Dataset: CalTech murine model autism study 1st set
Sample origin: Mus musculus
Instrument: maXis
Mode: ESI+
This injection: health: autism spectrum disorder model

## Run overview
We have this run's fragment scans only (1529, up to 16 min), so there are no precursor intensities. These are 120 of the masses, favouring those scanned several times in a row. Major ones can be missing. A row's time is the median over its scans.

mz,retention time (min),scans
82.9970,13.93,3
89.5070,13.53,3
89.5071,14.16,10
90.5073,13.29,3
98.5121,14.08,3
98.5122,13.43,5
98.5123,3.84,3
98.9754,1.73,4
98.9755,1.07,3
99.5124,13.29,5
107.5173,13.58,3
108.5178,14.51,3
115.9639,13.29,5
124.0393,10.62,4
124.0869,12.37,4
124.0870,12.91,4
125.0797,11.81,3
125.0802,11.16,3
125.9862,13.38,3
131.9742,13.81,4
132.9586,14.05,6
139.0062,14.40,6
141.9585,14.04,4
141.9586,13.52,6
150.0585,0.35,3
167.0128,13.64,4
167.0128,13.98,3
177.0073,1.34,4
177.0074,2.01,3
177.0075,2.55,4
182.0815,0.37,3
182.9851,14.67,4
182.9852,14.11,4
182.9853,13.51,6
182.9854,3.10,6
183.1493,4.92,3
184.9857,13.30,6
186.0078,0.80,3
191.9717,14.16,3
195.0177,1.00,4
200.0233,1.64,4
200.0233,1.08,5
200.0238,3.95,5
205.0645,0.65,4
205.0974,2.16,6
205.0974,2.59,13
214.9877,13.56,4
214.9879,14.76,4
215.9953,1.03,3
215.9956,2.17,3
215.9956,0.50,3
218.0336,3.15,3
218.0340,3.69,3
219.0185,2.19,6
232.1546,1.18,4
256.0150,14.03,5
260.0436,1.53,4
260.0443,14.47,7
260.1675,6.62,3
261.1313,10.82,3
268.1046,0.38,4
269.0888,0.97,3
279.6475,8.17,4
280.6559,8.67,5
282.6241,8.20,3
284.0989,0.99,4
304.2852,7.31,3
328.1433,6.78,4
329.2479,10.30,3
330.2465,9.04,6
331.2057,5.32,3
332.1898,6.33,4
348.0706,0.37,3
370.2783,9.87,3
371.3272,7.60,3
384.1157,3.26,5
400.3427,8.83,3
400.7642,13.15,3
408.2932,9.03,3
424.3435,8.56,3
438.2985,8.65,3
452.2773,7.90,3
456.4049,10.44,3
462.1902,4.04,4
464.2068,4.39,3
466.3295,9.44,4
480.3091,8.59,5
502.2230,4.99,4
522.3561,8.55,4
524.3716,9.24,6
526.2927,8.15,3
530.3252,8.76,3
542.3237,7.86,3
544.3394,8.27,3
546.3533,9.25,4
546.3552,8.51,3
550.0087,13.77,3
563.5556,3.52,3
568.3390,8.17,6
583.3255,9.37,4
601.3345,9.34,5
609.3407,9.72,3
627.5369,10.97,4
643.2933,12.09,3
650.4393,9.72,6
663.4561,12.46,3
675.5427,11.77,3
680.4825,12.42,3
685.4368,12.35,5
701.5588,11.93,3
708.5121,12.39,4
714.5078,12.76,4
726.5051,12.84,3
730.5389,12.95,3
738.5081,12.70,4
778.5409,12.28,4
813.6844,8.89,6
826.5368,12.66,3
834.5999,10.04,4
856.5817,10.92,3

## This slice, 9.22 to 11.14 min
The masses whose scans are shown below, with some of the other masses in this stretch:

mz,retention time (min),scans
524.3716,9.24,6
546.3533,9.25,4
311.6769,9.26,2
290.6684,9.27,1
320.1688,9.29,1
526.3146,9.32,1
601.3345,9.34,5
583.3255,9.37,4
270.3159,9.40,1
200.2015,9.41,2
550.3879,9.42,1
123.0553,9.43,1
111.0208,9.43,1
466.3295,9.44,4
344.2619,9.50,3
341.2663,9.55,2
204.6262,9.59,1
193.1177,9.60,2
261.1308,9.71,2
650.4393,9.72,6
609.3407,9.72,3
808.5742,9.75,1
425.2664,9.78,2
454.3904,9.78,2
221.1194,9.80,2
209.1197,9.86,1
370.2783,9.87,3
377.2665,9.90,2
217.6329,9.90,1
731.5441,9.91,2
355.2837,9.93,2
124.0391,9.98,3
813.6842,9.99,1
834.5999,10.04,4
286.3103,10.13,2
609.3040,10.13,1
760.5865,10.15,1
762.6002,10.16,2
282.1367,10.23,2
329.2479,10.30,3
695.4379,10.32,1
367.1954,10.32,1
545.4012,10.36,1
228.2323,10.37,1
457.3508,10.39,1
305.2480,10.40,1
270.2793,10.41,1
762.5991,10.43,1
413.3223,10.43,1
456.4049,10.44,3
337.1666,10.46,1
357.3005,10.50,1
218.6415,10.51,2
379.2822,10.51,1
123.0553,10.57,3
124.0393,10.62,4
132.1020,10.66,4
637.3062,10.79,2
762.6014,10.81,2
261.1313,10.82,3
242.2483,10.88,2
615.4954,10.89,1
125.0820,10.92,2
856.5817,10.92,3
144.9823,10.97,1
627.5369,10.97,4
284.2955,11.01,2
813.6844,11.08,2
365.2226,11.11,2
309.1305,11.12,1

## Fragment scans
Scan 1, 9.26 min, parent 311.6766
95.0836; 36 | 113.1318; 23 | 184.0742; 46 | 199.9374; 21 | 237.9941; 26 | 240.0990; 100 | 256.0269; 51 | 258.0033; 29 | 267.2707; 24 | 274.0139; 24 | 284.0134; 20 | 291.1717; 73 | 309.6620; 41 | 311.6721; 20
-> No annotation.

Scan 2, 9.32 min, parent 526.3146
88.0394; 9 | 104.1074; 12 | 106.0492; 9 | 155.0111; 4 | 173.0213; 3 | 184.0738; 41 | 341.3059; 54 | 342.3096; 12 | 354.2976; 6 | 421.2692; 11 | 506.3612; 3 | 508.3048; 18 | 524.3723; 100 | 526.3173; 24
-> Ion formula C24H49NO9P+; adduct and structure open. Confidence 1.00.
Peak formulas, by exact mass: 88.0394: C3H6NO2+ | 104.1074: C5H14NO+ | 106.0492: C3H8NO3+ | 155.0111: C3H8O5P+ | 184.0738: C5H15NO4P+ | 341.3059: C21H41O3+ | 421.2692: C21H42O6P+ | 508.3048: C24H47NO8P+ (loss of H2O) | 526.3173: precursor

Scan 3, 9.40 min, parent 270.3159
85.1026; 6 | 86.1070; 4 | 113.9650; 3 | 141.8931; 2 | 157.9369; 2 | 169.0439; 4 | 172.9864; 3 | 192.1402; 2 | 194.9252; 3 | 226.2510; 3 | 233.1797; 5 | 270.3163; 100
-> Ion formula C18H40N+; adduct and structure open.

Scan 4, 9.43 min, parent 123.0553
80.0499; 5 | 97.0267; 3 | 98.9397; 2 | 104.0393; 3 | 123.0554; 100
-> C6H7N2O+; most likely C6H6N2O as [M+H]+. No structure assigned.

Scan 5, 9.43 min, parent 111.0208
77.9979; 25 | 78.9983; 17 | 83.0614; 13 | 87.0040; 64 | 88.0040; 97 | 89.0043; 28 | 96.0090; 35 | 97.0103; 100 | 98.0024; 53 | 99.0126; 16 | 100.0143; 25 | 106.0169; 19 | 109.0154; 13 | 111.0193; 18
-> Unknown.

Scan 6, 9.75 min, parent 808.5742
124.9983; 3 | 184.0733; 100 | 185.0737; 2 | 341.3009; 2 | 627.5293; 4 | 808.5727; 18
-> C42H83NO11P+; most likely C42H82NO11P as [M+H]+. No structure assigned. Confidence 0.86.
Peak formulas, by exact mass: 184.0733: C5H15NO4P+ | 808.5727: precursor

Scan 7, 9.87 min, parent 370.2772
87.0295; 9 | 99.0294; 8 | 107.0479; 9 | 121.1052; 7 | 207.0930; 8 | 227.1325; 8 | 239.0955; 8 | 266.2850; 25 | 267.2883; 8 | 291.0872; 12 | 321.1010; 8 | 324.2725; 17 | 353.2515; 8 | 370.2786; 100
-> Mass differences fit NH3 to 353.2515, CH2O2 to 324.2725.

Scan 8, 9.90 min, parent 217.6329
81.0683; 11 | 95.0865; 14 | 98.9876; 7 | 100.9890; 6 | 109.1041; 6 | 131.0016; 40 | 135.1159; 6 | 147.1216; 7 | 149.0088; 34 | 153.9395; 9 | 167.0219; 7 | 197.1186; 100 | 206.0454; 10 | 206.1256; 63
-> Not annotated.

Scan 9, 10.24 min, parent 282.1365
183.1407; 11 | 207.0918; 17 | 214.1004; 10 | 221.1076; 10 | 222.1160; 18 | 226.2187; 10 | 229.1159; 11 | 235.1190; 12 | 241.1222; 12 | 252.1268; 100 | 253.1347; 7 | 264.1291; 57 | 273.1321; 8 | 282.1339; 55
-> Mass differences fit CH2O to 252.1268, C2H4O2 to 222.1160.

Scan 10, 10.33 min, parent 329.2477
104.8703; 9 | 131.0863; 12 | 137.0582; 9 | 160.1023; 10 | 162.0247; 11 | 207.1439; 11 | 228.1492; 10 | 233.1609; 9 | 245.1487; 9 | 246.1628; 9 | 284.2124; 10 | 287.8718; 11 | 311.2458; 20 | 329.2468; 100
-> Tentative composition C22H33O2+.

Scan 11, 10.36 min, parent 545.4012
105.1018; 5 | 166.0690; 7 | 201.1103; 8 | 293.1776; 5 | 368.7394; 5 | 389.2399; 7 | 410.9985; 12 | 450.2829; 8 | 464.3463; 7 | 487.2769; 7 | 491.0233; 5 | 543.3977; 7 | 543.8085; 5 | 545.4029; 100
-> Tentative composition C28H58NaO8+. This ion alone may not settle the call.

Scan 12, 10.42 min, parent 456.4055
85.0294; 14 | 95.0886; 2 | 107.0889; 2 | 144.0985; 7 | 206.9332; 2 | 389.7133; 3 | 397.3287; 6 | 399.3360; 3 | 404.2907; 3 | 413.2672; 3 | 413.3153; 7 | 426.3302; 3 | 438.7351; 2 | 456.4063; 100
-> Tentative composition C27H54NO4+.

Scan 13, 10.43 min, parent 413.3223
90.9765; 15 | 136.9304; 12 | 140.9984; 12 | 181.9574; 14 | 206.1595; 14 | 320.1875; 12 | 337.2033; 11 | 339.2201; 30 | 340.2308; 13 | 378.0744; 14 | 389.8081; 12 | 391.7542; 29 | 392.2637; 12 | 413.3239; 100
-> Tentative composition C22H46NaO5+. This ion alone may not settle the call. Some main peaks are unassigned, so the spectrum may be mixed.

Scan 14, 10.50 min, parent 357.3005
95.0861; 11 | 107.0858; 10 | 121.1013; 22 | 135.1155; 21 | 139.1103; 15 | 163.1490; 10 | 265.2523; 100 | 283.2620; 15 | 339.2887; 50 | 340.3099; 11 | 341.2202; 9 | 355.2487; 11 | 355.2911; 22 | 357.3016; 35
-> Level 3: C21H40O4 | [M+H]+ | MG 18:1 or isomer.
Peak formulas, by exact mass: 95.0861: C7H11+ | 107.0858: C8H11+ | 121.1013: C9H13+ | 163.1490: C12H19+ | 265.2523: C18H33O+ (loss of C3H8O3) | 283.2620: C18H35O2+ (loss of C3H6O2) | 339.2887: C21H39O3+ (loss of H2O) | 357.3016: precursor

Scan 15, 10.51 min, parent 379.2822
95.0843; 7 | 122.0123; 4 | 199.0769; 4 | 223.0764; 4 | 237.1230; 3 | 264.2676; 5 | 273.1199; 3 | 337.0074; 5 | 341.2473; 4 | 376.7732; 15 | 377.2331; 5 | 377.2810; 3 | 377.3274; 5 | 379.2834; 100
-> Appears at about the same time as scan 14, and together they fit one molecule, C21H40O4, as [M+H]+ there and [M+Na]+ here. The ion is then C21H40NaO4+.

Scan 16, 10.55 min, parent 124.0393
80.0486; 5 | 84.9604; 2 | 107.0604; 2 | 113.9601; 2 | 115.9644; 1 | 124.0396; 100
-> [M+H]+ of C6H5NO2; best candidate, uncertain: nicotinic acid, O=C(O)c1cccnc1.

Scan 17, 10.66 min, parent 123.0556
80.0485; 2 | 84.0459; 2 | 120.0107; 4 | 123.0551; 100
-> Ion formula C6H7N2O+; adduct and structure open. This scan alone may not settle the call.

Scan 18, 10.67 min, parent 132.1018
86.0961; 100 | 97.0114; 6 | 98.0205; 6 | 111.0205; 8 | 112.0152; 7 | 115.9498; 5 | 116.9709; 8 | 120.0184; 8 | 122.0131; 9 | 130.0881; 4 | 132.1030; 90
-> Tentatively Leucine, CC(C)CC(N)C(=O)O or a related isomer (C6H13NO2, [M+H]+). This scan alone may not settle the call. Confidence 0.53.
Peak formulas, by exact mass: 86.0961: C5H12N+ (loss of CH2O2) | 132.1030: precursor

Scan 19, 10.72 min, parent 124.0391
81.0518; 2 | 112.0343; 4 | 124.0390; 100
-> Ion formula C6H6NO2+; adduct and structure open. This scan alone may not settle the call.

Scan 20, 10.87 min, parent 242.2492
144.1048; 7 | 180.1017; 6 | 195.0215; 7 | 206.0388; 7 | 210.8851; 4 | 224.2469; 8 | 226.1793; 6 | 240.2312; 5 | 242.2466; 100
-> Tentative composition C15H32NO+. This scan alone may not settle the call.

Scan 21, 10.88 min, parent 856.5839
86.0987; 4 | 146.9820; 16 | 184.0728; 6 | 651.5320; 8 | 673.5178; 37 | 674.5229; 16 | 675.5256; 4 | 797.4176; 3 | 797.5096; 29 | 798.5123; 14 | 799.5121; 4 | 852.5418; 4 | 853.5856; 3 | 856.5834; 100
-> Tentatively the lipid PC 40:6 (C48H84NO8P, [M+Na]+). Confidence 0.54.
Peak formulas, by exact mass: 146.9820: C2H5NaO4P+ | 797.5096: C45H75NaO8P+ (loss of C3H9N) | 856.5834: precursor

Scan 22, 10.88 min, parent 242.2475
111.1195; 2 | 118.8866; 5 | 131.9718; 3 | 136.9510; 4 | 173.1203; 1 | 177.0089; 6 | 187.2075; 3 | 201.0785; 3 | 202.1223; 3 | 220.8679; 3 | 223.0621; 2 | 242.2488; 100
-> Tentative composition C15H32NO+. This scan alone may not settle the call.

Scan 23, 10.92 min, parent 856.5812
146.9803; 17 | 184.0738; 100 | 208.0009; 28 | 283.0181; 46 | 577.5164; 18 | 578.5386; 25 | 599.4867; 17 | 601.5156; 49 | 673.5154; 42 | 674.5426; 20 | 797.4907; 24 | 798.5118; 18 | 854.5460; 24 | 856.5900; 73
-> Tentatively the lipid PC 42:8;O (C50H84NO9P, [M+H-H2O]+). Confidence 0.58.
Peak formulas, by exact mass: 184.0738: C5H15NO4P+ | 208.0009: C5H7NO6P+ | 577.5164: C37H69O4+ | 601.5156: C39H69O4+ | 798.5118: C46H73NO8P+ (loss of C4H10) | 856.5900: precursor

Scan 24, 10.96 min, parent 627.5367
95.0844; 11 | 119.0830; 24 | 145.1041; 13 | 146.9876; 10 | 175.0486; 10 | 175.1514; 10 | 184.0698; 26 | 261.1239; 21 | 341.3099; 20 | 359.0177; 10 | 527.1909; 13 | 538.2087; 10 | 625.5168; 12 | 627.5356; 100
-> Unknown.

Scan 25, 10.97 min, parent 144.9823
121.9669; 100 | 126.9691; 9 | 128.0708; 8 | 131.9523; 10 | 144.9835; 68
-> Tentative composition C5H2N2NaS+. Some main peaks are unassigned, so the spectrum may be mixed.

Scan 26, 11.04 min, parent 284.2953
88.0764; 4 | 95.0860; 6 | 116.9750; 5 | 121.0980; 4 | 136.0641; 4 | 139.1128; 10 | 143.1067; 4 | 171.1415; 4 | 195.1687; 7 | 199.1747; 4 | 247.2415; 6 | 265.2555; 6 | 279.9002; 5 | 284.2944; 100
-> Tentative composition C18H38NO+.

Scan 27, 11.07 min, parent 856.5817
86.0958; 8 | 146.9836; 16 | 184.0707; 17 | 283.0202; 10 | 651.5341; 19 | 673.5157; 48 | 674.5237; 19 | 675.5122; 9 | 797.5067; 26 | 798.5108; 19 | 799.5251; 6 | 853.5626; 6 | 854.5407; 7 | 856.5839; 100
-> C48H84NNaO8P+; most likely C48H84NO8P as [M+Na]+. No structure assigned. Confidence 0.75.
Peak formulas, by exact mass: 86.0958: C5H12N+ | 146.9836: C4H4O4P+ | 797.5067: C45H75NaO8P+ (loss of C3H9N) | 799.5251: C45H77NaO8P+ (loss of C3H7N) | 856.5839: precursor

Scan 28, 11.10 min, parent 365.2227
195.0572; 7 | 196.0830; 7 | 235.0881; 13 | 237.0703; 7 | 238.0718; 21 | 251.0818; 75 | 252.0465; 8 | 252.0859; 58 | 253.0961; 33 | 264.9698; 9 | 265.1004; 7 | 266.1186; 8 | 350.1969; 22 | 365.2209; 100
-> C23H29N2O2+; most likely C23H28N2O2 as [M+H]+. No structure assigned. Confidence 0.83.
Structure candidates for C23H28N2O2 [M+H]+, most likely first: 1-(methylamino)-4-(octylamino)anthracene-9,10-dione, CCCCCCCCNc1ccc(NC)c2c1C(=O)c1ccccc1C2=O 0.19 | 1-(2-ethylhexylamino)-4-(methylamino)anthracene-9,10-dione, CCCCC(CC)CNc1ccc(NC)c2c1C(=O)c1ccccc1C2=O 0.08 | 1-(butylamino)-4-(3-methylbutylamino)anthracene-9,10-dione, CCCCNc1ccc(NCCC(C)C)c2c1C(=O)c1ccccc1C2=O 0.06 | CC(C)CNc1ccc(N(C)CC(C)C)c2c1C(=O)c1ccccc1C2=O (in silico) 0.03 | none of these 0.64
Peak formulas, by exact mass: 235.0881: C15H11N2O+ | 251.0818: C15H11N2O2+ | 253.0961: C15H13N2O2+ | 266.1186: C17H16NO2+ (loss of C6H13N) | 350.1969: C22H26N2O2+• | 365.2209: precursor

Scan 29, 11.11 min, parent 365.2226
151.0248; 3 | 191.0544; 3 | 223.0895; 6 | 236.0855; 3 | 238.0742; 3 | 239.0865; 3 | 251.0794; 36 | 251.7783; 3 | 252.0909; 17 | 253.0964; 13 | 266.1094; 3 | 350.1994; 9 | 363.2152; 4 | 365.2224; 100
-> Tentative composition C23H29N2O2+. This scan alone may not settle the call.

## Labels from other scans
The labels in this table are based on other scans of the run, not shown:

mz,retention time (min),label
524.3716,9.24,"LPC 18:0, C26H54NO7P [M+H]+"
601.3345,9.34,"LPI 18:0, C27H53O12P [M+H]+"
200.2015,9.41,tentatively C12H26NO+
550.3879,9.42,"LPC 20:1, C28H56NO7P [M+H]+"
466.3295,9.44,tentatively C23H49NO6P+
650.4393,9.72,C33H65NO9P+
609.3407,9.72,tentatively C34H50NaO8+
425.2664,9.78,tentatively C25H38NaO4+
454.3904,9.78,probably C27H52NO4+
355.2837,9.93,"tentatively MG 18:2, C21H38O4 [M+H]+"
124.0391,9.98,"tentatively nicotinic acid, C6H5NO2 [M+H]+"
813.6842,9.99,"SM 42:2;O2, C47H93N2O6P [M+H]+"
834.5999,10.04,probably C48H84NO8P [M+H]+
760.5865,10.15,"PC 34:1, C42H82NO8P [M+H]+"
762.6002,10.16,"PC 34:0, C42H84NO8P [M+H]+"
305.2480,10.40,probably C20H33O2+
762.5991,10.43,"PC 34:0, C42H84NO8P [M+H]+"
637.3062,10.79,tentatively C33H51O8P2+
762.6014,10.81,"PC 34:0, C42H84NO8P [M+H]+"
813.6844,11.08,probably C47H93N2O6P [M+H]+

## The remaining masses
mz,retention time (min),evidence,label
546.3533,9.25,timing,probably [M+Na]+ of the molecule that gives 524.3716 (LPC 18:0)
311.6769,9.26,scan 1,unknown
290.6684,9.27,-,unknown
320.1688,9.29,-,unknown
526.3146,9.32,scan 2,C24H49NO9P+
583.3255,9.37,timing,probably [M+H-H2O]+ of the molecule that gives 601.3345 (LPI 18:0)
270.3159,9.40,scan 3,probably C18H40N+
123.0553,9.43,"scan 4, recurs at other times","probably C6H6N2O [M+H]+ (perhaps background, or a peak's tail)"
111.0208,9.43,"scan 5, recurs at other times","unknown (perhaps background, or a peak's tail)"
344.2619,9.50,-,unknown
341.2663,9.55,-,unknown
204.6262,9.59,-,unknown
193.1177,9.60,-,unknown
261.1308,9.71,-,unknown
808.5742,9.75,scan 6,probably C42H82NO11P [M+H]+
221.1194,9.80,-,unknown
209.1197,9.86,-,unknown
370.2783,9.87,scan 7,unknown
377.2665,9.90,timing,probably [M+Na]+ of the molecule that gives 355.2837 (tentatively MG 18:2)
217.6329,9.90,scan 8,unknown
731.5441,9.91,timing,probably [2M+Na]+ of the molecule that gives 355.2837 (tentatively MG 18:2)
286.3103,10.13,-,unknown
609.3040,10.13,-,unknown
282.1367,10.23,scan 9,unknown
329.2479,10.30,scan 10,tentatively C22H33O2+
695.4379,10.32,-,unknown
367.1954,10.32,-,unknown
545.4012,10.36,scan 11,tentatively C28H58NaO8+
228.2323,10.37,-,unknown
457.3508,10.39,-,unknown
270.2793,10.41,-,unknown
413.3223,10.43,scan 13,tentatively C22H46NaO5+ (the spectrum may be mixed)
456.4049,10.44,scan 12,tentatively C27H54NO4+
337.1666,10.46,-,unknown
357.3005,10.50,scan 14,"tentatively MG 18:1 or an isomer, C21H40O4 [M+H]+"
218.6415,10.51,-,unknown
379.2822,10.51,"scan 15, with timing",probably [M+Na]+ of the molecule that gives 357.3005 (tentatively MG 18:1 or an isomer)
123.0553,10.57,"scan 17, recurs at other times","probably C6H7N2O+ (perhaps background, or a peak's tail)"
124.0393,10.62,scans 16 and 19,"tentatively nicotinic acid, C6H5NO2 [M+H]+"
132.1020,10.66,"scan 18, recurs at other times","tentatively Leucine or an isomer, C6H13NO2 [M+H]+ (perhaps background, or a peak's tail)"
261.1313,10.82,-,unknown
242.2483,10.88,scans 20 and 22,tentatively C15H32NO+
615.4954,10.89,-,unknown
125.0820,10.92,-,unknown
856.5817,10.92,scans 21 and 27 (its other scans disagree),"tentatively PC 40:6, C48H84NO8P [M+Na]+"
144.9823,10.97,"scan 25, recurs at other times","tentatively C5H2N2NaS+ (the spectrum may be mixed) (perhaps background, or a peak's tail)"
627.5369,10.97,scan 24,unknown
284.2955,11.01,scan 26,tentatively C18H38NO+
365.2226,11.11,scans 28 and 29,probably C23H28N2O2 [M+H]+
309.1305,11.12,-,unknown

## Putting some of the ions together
- At 9.24 min, 2 masses probably come from one molecule, LPC 18:0 (C26H54NO7P): 524.3716 [M+H]+ and 546.3533 [M+Na]+.
- At 9.34 min, 2 masses probably come from one molecule, LPI 18:0 (C27H53O12P): 601.3345 [M+H]+ and 583.3255 [M+H-H2O]+.
- At 9.93 min, 3 masses probably come from one molecule, tentatively MG 18:2 (C21H38O4): 355.2837 [M+H]+, 377.2665 [M+Na]+ and 731.5441 [2M+Na]+.
- At 10.50 min, 2 masses probably come from one molecule, tentatively MG 18:1 or an isomer (C21H40O4): 357.3005 [M+H]+ and 379.2822 [M+Na]+.